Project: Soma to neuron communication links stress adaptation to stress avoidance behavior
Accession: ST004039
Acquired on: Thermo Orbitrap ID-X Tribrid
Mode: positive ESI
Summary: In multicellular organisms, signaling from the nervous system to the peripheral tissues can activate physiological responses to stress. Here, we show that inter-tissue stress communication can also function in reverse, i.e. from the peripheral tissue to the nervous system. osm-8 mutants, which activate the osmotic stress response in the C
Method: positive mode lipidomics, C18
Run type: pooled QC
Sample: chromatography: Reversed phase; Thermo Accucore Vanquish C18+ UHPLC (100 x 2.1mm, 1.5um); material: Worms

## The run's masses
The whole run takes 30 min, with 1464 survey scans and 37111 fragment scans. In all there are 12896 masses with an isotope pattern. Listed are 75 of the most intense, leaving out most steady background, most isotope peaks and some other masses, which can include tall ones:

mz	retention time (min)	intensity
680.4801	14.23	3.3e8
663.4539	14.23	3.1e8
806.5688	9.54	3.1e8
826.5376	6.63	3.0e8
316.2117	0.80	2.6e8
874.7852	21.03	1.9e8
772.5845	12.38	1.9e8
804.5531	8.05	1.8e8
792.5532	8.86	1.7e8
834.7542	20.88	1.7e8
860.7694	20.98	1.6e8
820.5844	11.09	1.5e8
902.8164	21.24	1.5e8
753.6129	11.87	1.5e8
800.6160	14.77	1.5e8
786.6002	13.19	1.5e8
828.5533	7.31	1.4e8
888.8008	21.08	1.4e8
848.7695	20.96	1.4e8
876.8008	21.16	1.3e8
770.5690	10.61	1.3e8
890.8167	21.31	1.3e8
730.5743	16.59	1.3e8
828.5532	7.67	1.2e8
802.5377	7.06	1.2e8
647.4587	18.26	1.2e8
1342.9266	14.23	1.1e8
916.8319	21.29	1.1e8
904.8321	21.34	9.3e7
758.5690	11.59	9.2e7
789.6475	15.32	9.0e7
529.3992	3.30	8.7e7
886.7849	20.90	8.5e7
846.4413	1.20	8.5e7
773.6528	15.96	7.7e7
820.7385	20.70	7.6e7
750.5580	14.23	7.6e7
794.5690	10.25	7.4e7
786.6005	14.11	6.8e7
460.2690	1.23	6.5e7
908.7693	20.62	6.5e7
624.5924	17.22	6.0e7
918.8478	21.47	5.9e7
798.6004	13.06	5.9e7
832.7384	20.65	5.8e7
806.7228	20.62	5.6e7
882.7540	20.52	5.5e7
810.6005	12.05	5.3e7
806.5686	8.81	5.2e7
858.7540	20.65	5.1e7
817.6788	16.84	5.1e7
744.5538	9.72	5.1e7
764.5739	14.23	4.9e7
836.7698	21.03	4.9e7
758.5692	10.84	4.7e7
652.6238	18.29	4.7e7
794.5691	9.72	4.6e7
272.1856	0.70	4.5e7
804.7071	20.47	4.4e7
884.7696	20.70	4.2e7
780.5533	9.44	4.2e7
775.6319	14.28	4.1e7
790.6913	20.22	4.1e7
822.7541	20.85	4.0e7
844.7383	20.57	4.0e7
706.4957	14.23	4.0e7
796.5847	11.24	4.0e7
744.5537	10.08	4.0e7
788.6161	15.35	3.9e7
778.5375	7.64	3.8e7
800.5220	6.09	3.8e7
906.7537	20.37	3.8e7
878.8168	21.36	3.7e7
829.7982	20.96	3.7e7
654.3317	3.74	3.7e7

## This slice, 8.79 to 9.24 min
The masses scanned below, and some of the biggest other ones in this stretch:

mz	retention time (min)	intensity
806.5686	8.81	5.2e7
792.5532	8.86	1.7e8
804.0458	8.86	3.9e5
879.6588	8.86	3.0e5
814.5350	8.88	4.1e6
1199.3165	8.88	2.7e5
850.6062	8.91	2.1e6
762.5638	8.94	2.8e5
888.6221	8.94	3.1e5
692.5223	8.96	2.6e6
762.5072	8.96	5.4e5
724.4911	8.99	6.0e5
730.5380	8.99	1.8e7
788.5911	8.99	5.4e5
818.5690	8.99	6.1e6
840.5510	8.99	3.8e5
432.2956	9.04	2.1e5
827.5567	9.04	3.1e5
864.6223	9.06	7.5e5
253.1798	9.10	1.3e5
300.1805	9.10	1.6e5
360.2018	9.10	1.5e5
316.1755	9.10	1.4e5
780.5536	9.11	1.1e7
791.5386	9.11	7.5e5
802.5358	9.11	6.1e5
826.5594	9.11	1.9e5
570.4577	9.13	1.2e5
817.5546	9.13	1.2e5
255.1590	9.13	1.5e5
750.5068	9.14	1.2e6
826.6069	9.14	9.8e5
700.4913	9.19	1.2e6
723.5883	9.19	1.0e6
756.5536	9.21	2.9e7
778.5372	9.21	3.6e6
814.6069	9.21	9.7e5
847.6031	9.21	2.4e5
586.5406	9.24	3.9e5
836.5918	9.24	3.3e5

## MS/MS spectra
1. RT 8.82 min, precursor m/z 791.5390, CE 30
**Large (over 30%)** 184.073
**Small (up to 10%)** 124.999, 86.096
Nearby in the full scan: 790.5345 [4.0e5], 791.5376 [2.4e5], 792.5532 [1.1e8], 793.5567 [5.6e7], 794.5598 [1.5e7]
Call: Best ion formula, uncertain: C43H78NNaO8P+. Confidence 0.85. Likely class: Glycerophospholipids. What was isolated is the M+1 isotope of that ion.

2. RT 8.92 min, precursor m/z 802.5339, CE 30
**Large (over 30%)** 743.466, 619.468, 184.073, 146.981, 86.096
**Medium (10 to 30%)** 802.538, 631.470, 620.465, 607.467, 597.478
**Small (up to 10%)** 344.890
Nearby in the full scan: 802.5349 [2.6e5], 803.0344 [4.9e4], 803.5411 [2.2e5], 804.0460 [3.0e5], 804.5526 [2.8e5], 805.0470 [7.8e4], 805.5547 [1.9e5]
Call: Ion formula C44H78NNaO8P+; adduct and structure open. Confidence 0.99. Likely class: Glycerophospholipids.
Peak assignments: 86.096 = C5H12N+; 146.981 = C2H5NaO4P+; 802.538 = precursor

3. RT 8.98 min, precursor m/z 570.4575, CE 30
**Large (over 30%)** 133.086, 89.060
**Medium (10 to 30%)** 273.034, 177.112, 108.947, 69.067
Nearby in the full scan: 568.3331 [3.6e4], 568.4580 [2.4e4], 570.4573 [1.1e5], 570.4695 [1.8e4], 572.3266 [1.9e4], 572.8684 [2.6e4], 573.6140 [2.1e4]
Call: C29H64NO9+; most likely C29H60O9 as [M+NH4]+. No structure assigned. Confidence 0.91. Likely class: Organooxygen compounds.
Possible structures for C29H60O9 [M+NH4]+ (probability): CCCCCCCCCCCC(C)OCCOCCOCCOCCOCCOCCOCCOCCO (0.26); CCCCCCCCCCCCCOCCOCCOCCOCCOCCOCCOCCOCCO (0.14); CCCCCCCCCCC(CC)OCCOCCOCCOCCOCCOCCOCCOCCO (in silico) (0.04); CCCCCCC(CCCCCC)OCCOCCOCCOCCOCCOCCOCCOCCO (in silico) (0.03); something else (0.53)
Peak assignments: 89.060 = C4H9O2+; 133.086 = C6H13O3+; 177.112 = C8H17O4+

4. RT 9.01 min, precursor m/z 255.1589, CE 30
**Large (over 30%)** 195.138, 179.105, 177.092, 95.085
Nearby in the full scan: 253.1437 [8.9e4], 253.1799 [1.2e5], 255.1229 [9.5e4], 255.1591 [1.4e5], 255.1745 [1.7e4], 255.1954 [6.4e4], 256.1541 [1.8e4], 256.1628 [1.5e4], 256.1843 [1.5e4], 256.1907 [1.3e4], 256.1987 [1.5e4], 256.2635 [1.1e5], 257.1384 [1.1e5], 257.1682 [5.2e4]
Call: Ion formula C14H23O4+; adduct and structure open. Confidence 0.92.
Peak assignments: 95.085 = C7H11+; 177.092 = C11H13O2+; 179.105 = C11H15O2+; 195.138 = C12H19O2+

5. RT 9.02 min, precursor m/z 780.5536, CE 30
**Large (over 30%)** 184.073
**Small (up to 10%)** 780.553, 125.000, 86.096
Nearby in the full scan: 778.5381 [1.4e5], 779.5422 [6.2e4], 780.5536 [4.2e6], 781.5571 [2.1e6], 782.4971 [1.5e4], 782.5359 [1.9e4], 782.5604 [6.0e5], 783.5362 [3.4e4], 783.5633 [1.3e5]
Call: C44H79NO8P+; most likely C44H78NO8P as [M+H]+. No structure assigned. Confidence 1.00. Likely class: Glycerophospholipids.
Peak assignments: 184.073 = C5H15NO4P+; 780.553 = precursor

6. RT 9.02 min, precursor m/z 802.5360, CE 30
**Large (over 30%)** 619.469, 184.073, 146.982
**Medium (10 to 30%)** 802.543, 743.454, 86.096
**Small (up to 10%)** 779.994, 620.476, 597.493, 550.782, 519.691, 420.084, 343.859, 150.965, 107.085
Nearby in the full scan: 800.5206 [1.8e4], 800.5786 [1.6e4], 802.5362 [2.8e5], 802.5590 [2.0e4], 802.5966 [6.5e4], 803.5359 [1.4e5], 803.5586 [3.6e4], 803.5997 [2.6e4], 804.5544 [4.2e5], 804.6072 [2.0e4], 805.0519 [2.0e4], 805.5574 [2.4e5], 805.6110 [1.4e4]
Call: Elutes with scan 5, and the two masses fit one molecule, C44H78NO8P, as [M+H]+ there and [M+Na]+ here. That would make the ion C44H78NNaO8P+.
Peak assignments: 86.096 = C5H12N+; 107.085 = C8H11+; 146.982 = C2H5NaO4P+; 620.476 = C35H68NNaO4P+; 802.543 = precursor

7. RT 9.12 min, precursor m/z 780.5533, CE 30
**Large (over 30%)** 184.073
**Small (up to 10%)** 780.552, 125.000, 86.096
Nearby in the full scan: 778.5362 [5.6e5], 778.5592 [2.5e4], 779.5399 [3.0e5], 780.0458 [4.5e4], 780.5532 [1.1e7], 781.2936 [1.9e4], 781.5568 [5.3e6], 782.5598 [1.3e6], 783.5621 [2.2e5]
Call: C44H79NO8P+; most likely C44H78NO8P as [M+H]+. No structure assigned. Confidence 1.00. Likely class: Glycerophospholipids.
Peak assignments: 184.073 = C5H15NO4P+; 780.552 = precursor

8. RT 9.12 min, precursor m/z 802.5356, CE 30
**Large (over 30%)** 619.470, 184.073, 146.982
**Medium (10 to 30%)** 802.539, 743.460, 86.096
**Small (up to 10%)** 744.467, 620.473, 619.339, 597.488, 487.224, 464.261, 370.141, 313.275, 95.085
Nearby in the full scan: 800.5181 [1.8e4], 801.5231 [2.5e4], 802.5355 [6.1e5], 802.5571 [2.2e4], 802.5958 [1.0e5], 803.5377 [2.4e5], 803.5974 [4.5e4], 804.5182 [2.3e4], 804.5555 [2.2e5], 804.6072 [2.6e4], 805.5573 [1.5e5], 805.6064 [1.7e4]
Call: Comes out with scan 5, and together they fit one molecule, C44H78NO8P, as [M+H]+ there and [M+Na]+ here. The ion is then C44H78NNaO8P+.
Peak assignments: 86.096 = C5H12N+; 95.085 = C7H11+; 146.982 = C2H5NaO4P+; 597.488 = C39H65O4+; 743.460 = C41H69NaO8P+; 802.539 = precursor

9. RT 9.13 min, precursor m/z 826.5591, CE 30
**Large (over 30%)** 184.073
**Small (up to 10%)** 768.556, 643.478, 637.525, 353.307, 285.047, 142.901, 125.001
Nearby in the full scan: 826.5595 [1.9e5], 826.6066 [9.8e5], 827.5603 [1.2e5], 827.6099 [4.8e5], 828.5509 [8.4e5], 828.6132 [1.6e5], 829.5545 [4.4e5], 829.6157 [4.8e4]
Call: Best ion formula, uncertain: C45H81NO10P+. Confidence 0.66. The spectrum may be mixed.
Peak assignments: 184.073 = C5H15NO4P+

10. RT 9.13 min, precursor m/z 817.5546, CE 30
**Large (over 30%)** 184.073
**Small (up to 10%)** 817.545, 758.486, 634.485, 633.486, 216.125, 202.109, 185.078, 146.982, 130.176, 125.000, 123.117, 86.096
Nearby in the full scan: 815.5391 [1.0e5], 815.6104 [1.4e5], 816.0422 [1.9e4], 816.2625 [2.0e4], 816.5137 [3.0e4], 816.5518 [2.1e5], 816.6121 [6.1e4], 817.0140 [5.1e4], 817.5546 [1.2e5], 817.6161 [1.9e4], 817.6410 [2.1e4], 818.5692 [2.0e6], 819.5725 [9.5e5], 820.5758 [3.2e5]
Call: Best ion formula, uncertain: C45H80NNaO8P+. Confidence 0.82. Likely class: Glycerophospholipids. What was isolated is the M+1 isotope of that ion.

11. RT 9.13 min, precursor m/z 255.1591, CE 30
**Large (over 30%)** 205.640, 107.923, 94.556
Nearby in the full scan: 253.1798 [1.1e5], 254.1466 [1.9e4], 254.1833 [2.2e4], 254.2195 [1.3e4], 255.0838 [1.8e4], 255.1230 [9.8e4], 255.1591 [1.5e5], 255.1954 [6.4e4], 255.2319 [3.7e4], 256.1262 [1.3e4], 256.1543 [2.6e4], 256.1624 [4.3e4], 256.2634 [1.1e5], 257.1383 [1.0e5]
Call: Best ion formula, uncertain: C14H23O4+. This scan alone may not settle the call. Much of the strong signal is not assigned to this ion. The spectrum may be mixed.

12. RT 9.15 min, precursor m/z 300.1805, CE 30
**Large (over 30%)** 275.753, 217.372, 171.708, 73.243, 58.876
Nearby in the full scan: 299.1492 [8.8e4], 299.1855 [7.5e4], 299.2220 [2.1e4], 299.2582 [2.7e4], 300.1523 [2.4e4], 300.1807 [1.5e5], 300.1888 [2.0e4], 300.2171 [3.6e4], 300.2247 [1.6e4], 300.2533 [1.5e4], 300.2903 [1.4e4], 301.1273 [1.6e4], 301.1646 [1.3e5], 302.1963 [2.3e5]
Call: Best ion formula, uncertain: C15H26NO5+. This scan alone may not settle the call. Much of the strong signal is not assigned to this ion.

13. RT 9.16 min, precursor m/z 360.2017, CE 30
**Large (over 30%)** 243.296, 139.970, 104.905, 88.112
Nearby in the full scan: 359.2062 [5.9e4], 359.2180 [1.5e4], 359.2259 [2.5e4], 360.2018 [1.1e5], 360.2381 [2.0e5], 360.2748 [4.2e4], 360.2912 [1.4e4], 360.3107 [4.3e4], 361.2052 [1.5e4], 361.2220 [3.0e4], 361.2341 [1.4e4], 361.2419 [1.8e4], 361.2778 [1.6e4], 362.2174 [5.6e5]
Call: Best ion formula, uncertain: C17H30NO7+. This ion alone may not settle the call. Much of the strong signal is not assigned to this ion. The spectrum may be mixed.

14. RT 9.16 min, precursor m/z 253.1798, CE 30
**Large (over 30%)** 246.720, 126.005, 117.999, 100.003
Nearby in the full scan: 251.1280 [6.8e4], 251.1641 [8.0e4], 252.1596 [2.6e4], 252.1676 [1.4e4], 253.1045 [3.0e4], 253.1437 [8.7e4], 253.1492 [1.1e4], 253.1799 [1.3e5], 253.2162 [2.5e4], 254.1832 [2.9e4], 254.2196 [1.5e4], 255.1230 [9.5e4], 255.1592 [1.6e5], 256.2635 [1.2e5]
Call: Ion formula C15H25O3+; adduct and structure open. This scan alone may not settle the call. Much of the strong signal is not assigned to this ion. The spectrum may be mixed.

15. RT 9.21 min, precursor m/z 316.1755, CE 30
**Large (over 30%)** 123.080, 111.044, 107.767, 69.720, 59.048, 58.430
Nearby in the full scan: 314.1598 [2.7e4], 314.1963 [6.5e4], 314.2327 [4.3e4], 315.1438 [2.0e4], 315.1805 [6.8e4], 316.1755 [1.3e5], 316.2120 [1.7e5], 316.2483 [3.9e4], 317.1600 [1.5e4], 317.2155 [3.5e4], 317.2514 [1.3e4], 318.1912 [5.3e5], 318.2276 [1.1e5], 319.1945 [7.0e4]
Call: Best ion formula, uncertain: C15H26NO6+. This scan alone may not settle the call. The spectrum may be mixed.

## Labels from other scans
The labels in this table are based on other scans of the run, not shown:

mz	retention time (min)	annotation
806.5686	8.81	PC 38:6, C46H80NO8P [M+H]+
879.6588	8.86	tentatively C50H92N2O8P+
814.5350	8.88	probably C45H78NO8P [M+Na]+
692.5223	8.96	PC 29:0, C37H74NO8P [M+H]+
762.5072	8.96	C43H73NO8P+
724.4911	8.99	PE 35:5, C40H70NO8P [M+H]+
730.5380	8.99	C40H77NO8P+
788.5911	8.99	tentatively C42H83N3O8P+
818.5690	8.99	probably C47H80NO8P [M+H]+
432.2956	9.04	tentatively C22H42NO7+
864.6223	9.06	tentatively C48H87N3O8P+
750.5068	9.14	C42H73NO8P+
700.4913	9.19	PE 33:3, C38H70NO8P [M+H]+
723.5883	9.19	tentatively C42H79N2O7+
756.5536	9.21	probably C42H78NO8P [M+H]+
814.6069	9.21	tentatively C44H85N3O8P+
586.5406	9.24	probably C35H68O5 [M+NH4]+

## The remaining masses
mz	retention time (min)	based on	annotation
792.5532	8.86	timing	probably [M+H]+ of the molecule that gives 814.5350 (C45H78NO8P)
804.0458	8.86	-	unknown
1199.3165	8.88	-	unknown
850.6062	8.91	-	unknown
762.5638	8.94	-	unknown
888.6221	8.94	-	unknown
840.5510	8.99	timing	probably [M+Na]+ of the molecule that gives 818.5690 (C47H80NO8P)
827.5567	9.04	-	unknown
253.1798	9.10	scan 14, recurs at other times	probably C15H25O3+ (the spectrum may be mixed) (perhaps background, or a peak's tail)
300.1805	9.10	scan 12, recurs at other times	tentatively C15H26NO5+ (the spectrum may be mixed) (perhaps background, or a peak's tail)
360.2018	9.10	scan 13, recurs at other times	tentatively C17H30NO7+ (the spectrum may be mixed) (perhaps background, or a peak's tail)
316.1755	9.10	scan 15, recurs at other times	tentatively C15H26NO6+ (the spectrum may be mixed) (perhaps background, or a peak's tail)
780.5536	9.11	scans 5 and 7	probably C44H78NO8P [M+H]+
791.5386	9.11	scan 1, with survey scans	probably an isotope peak of 790.5355
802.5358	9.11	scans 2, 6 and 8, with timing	probably [M+Na]+ of the molecule that gives 780.5536 (C44H78NO8P)
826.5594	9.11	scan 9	tentatively C45H81NO10P+ (the spectrum may be mixed)
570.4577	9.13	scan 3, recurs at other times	probably C29H60O9 [M+NH4]+ (perhaps background, or a peak's tail)
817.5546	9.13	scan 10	perhaps an isotope peak of C45H80NNaO8P+
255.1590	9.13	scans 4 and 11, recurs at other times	C14H23O4+ (perhaps background, or a peak's tail)
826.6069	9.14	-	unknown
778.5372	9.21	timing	probably [M+Na]+ of the molecule that gives 756.5536 (C42H78NO8P)
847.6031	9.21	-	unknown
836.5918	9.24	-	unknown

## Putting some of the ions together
- At 8.88 min, 2 masses probably come from one molecule, C45H78NO8P: 814.5350 [M+Na]+ and 792.5532 [M+H]+.
- At 8.99 min, 2 masses probably come from one molecule, C47H80NO8P: 818.5690 [M+H]+ and 840.5510 [M+Na]+.
- At 9.11 min, 2 masses probably come from one molecule, C44H78NO8P: 780.5536 [M+H]+ and 802.5358 [M+Na]+.
- At 9.21 min, 2 masses probably come from one molecule, C42H78NO8P: 756.5536 [M+H]+ and 778.5372 [M+Na]+.